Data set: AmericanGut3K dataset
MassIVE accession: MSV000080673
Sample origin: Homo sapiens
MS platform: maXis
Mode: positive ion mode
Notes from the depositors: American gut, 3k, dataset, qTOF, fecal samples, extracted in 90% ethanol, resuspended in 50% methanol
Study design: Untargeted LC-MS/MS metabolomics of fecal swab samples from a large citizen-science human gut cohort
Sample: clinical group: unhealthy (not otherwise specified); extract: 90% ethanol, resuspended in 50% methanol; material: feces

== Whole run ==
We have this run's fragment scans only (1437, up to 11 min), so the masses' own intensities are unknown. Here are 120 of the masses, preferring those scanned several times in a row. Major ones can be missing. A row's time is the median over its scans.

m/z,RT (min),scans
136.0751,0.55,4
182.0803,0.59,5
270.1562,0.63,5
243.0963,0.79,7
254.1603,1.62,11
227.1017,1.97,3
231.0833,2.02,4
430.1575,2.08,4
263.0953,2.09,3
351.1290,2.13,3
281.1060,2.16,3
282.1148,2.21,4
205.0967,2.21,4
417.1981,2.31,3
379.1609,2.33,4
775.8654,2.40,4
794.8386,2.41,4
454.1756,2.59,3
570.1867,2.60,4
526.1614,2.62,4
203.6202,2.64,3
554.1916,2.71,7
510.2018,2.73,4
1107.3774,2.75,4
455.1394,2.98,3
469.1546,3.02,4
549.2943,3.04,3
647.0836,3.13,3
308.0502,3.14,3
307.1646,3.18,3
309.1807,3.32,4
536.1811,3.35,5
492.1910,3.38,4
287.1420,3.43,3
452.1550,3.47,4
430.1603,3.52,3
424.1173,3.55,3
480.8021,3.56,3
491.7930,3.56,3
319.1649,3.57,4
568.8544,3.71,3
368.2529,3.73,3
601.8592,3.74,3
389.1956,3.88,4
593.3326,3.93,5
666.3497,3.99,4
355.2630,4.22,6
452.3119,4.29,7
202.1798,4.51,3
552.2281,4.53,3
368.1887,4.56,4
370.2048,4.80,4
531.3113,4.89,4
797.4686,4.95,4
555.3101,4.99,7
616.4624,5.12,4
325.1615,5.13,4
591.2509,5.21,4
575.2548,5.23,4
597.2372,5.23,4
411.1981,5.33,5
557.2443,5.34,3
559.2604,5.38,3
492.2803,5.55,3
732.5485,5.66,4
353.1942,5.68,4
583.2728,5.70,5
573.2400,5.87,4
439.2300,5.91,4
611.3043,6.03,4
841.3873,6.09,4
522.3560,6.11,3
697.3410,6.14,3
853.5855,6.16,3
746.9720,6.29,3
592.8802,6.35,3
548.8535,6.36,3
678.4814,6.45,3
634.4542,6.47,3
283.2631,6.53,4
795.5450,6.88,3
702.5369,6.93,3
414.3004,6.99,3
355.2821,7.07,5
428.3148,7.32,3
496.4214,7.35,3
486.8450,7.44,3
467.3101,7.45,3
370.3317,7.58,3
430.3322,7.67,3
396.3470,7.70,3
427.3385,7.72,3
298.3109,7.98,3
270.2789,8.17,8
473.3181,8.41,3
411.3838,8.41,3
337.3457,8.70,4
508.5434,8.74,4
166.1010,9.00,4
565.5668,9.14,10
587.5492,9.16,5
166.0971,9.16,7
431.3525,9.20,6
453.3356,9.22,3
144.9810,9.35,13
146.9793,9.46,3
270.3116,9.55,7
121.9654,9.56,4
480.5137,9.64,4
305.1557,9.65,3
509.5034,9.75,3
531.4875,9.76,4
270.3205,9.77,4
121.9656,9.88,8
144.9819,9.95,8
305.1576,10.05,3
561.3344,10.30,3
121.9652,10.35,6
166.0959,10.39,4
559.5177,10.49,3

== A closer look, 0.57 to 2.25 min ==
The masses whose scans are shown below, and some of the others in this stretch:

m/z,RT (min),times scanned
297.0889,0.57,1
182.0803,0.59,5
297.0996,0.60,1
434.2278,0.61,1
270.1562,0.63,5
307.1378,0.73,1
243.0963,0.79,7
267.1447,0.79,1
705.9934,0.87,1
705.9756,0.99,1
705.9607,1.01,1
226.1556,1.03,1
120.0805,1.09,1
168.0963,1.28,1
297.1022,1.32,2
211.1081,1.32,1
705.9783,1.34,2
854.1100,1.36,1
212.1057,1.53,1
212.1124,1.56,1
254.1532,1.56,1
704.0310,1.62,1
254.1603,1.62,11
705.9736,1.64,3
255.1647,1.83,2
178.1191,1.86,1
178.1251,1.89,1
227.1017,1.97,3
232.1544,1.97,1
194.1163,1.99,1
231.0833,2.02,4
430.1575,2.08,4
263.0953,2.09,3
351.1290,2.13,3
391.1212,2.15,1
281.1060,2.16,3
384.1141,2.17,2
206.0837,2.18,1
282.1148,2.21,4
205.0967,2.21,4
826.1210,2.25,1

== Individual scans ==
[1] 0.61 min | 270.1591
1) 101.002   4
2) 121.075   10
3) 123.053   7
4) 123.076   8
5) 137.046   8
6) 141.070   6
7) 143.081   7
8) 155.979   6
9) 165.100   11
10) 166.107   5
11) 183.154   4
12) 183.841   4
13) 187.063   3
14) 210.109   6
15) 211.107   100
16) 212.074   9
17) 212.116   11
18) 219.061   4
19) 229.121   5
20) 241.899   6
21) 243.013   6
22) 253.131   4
Low-mass fragments fit 141.070 C11H9+, 121.075 C7H9N2+. Formula: undetermined. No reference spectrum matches.

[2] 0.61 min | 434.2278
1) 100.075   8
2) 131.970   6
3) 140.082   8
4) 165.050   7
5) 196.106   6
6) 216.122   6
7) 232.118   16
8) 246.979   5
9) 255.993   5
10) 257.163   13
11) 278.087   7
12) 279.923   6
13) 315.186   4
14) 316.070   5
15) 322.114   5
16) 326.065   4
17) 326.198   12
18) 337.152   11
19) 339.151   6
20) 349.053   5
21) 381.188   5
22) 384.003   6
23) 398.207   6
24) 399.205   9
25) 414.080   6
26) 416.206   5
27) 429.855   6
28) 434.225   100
Formula candidates: C18H38NNaO7P+, score 0.29. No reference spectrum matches.

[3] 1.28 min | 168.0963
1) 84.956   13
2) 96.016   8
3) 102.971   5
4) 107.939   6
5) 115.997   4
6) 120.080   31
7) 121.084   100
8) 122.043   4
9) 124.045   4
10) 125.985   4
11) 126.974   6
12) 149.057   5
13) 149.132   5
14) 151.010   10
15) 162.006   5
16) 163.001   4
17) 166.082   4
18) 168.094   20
Formula: undetermined. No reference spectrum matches.

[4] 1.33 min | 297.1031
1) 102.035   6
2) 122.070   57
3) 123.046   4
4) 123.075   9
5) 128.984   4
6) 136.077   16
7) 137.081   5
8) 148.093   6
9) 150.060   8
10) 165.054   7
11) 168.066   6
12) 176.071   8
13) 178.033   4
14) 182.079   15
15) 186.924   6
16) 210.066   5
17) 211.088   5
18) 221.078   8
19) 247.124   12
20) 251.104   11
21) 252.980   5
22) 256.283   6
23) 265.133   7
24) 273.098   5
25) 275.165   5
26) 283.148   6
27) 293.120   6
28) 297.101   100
Low-mass fragments fit 168.066 C8H10NO3+. Formula: undetermined. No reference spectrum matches.

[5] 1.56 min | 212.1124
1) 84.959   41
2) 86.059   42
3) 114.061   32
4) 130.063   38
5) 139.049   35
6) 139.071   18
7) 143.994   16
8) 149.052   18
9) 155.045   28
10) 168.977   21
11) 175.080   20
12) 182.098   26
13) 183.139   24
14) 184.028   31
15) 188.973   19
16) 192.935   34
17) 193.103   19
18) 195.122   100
Low-mass fragments fit 139.049 C6H7N2O2+. Formula: undetermined. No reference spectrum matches.

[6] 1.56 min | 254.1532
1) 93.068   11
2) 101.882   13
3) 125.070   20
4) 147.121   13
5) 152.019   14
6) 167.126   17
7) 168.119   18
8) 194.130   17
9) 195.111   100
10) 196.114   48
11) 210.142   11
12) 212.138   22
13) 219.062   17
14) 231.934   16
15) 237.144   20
Ion formula probably C17H20NO+.

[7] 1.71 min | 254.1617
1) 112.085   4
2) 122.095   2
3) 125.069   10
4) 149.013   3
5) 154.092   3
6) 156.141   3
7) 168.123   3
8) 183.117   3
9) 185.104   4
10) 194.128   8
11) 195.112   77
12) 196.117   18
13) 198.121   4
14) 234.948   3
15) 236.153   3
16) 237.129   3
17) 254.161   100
Tentatively Verpacamide A, NC(N)=NCCCC1NC(=O)C2CCCN2C1=O or a related isomer (C11H19N5O2, [M+H]+). A better scan would help confirm this.
Assigned peaks:
125.069: C6H9N2O+ loss of C5H11N3O
168.123: C7H14N5+ loss of C4H6O2
194.128: C10H16N3O+ loss of CH4N2O
195.112: C10H15N2O2+ loss of CH5N3
254.161: C11H20N5O2+ (precursor)

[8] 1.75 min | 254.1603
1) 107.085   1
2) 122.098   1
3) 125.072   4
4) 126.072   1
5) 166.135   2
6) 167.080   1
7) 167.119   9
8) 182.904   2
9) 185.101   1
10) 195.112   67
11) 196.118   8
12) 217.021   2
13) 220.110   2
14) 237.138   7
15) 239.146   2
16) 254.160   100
Tentatively Verpacamide A, NC(N)=NCCCC1NC(=O)C2CCCN2C1=O or a related isomer (C11H19N5O2, [M+H]+). A better scan would help confirm this.
Assigned peaks:
195.112: C10H15N2O2+ loss of CH5N3
254.160: C11H20N5O2+ (precursor)

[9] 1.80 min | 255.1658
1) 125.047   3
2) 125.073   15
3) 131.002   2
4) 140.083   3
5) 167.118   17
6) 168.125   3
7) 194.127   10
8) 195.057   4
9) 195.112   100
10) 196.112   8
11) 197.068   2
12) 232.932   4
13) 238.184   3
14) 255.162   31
Ion formula probably C11H20N5O2+. The selected precursor is its M+1 isotope peak.

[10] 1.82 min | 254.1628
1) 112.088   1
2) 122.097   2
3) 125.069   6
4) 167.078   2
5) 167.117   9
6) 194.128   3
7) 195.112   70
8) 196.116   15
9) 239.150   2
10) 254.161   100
Tentatively Verpacamide A, NC(N)=NCCCC1NC(=O)C2CCCN2C1=O or a related isomer (C11H19N5O2, [M+H]+). Class: Carboxylic acids and derivatives.
Assigned peaks:
167.117: C9H15N2O+ loss of C2H5N3O
195.112: C10H15N2O2+ loss of CH5N3
254.161: C11H20N5O2+ (precursor)

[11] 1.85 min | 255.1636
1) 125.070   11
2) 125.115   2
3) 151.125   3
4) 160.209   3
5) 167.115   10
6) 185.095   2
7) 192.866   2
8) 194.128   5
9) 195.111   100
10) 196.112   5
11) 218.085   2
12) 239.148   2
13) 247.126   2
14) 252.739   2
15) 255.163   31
Likely formula C11H19N5O2 ([M+H]+, ion C11H20N5O2+). The selected precursor is its M+1 isotope peak.

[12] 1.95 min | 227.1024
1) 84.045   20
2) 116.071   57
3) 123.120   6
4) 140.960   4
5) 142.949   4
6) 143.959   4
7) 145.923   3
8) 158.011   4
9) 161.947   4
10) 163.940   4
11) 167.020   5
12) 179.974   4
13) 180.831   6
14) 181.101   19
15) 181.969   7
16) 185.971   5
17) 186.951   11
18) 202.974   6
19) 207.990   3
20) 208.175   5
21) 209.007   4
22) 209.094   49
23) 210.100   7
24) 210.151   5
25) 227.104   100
Low-mass fragments fit 116.071 C5H10NO2+, 84.045 C4H6NO+. Formula: undetermined. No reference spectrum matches.

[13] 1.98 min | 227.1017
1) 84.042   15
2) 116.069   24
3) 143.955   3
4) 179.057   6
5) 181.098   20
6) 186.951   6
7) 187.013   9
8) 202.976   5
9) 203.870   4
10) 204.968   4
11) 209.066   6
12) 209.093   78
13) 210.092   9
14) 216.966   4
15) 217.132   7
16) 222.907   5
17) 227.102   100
Ion formula probably C10H15N2O4+. A better scan would help confirm this.

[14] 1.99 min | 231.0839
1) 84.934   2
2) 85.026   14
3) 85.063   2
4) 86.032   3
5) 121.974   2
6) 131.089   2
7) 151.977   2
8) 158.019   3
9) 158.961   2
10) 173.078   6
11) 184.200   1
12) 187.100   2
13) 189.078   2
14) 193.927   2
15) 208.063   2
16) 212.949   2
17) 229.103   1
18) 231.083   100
Ion formula probably C8H16NaO6+.

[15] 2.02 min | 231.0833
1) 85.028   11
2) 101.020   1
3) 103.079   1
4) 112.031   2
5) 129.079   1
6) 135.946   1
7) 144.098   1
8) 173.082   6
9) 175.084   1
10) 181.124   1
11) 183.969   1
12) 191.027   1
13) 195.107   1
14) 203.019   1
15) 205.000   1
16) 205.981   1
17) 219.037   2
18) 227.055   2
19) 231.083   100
Losses from the precursor: HCl to 195.107. Formula: undetermined. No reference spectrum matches.

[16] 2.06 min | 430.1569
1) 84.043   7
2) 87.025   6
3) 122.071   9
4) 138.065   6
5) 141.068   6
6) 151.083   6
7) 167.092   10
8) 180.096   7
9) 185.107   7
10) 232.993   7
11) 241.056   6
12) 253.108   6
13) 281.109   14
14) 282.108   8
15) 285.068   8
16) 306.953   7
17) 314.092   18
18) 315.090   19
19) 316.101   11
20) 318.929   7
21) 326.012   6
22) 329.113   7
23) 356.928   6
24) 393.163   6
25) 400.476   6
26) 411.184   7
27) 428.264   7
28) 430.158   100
Low-mass fragments fit 141.068 C11H9+, 138.065 C6H8N3O+, 84.043 C4H6NO+. Formula: undetermined. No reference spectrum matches.

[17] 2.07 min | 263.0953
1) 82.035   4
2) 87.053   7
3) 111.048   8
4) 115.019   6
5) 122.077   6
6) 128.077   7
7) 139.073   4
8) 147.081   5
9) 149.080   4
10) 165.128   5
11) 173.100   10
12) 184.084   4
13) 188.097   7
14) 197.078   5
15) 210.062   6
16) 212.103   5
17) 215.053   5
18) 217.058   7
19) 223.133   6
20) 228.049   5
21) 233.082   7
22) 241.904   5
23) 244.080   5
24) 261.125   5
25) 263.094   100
Ion formula probably C12H15N4OS+. A better scan would help confirm this.

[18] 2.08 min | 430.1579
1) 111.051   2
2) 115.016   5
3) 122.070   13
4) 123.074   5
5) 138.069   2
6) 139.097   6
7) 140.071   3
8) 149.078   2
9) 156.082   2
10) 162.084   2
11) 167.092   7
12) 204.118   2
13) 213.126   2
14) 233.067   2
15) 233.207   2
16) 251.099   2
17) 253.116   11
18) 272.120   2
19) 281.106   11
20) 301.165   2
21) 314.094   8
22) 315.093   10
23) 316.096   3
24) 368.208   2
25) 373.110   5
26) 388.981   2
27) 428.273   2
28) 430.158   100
Low-mass fragments fit 139.097 C6H11N4+, 122.070 C6H8N3+. Formula: undetermined. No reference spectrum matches.

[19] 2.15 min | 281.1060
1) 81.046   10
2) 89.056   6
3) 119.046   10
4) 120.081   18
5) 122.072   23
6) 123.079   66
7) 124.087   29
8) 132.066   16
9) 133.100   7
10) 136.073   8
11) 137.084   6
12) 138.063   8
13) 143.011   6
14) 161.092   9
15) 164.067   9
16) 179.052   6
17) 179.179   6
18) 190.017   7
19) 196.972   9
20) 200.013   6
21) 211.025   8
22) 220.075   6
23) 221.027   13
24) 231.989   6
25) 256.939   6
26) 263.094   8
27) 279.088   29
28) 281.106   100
Ion formula probably C12H17N4O2S+. A better scan would help confirm this.

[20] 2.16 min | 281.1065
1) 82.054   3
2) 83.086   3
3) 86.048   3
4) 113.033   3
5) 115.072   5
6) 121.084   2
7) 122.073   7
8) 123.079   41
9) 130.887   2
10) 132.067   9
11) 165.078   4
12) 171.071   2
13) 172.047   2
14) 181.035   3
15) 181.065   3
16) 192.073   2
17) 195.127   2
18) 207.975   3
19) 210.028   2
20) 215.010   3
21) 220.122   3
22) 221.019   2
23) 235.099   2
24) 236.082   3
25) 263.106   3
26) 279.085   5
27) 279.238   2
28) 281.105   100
[M+H]+ of C12H16N4O2S; best candidate, uncertain: Cc1ncc(Cn2c(C)c(CCO)sc2=O)c(N)n1. A better scan would help confirm this.
Ranked candidates for C12H16N4O2S [M+H]+:
0.60 Cc1ncc(Cn2c(C)c(CCO)sc2=O)c(N)n1
0.40 other
Assigned peaks:
122.073: C8H10O+•
132.067: C8H8N2+•
165.078: C9H11NO2+•
235.099: C11H15N4S+ loss of CH2O2
281.105: C12H17N4O2S+ (precursor)

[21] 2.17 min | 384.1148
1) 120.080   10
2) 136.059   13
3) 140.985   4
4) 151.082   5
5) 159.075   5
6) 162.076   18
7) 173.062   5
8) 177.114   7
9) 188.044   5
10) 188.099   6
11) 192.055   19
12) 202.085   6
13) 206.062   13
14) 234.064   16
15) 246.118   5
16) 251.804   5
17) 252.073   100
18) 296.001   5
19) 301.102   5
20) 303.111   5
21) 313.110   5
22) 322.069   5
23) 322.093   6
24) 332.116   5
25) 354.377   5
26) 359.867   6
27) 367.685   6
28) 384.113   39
[M+H]+ of C14H17N5O8, probably S-N6-succinyladenosine, O=C(O)CC(Nc1ncnc2c1ncn2C1OC(CO)C(O)C1O)C(=O)O.
Ranked candidates for C14H17N5O8 [M+H]+:
0.76 S-N6-succinyladenosine, O=C(O)CC(Nc1ncnc2c1ncn2C1OC(CO)C(O)C1O)C(=O)O
0.24 other
Assigned peaks:
120.080: C8H10N+
136.059: C4H10NO4+
159.075: C6H11N2O3+
188.044: C9H6N3O2+ loss of C5H12N2O6
202.085: C12H12NO2+ loss of C2H6N4O6
301.102: C12H17N2O7+ loss of C2HN3O
384.113: C14H18N5O8+ (precursor)

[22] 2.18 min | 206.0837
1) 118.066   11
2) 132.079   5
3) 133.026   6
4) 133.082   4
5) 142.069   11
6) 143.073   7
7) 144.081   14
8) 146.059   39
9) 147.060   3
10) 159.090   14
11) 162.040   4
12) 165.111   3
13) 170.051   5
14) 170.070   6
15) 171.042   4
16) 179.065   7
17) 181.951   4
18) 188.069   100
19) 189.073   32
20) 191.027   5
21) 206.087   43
Ion formula probably C8H16NO3S+. A better scan would help confirm this. Some main peaks are unassigned, so the spectrum may be mixed.

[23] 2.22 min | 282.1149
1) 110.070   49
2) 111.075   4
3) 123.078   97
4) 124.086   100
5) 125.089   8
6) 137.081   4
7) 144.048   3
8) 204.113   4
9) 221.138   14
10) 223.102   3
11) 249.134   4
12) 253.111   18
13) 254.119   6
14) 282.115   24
Low-mass fragments fit 124.086 C6H10N3+, 110.070 C5H8N3+. Formula: undetermined. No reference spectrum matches.

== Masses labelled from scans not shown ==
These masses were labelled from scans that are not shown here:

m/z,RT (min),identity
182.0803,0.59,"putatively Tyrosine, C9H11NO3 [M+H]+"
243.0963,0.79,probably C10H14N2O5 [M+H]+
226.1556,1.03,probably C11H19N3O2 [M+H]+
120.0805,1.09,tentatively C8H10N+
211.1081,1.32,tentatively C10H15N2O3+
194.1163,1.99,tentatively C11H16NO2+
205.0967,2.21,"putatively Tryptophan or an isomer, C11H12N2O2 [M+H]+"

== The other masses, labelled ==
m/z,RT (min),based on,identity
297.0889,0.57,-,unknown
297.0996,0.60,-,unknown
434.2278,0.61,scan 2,unknown
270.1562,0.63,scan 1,unknown
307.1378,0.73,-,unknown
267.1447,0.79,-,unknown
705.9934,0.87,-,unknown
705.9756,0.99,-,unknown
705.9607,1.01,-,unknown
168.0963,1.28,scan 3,unknown
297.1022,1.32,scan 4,unknown
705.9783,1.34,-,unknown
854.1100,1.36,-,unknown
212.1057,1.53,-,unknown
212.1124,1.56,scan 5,unknown
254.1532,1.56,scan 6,tentatively C17H20NO+
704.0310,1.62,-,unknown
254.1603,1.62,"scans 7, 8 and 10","tentatively Verpacamide A or an isomer, C11H19N5O2 [M+H]+"
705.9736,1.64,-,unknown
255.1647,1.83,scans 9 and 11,perhaps an isotope peak of C11H20N5O2+
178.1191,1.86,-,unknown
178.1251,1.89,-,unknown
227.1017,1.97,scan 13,tentatively C10H15N2O4+
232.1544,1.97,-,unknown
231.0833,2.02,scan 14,tentatively C8H16NaO6+
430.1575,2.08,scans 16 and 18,unknown
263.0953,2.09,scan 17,tentatively C12H15N4OS+
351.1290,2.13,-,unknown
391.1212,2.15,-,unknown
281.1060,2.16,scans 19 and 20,"tentatively Cc1ncc(Cn2c(C)c(CCO)sc2=O)c(N)n1, C12H16N4O2S [M+H]+"
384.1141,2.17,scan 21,"likely S-N6-succinyladenosine, C14H17N5O8 [M+H]+"
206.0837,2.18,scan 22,tentatively C8H16NO3S+ (the spectrum may be mixed)
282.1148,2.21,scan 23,unknown
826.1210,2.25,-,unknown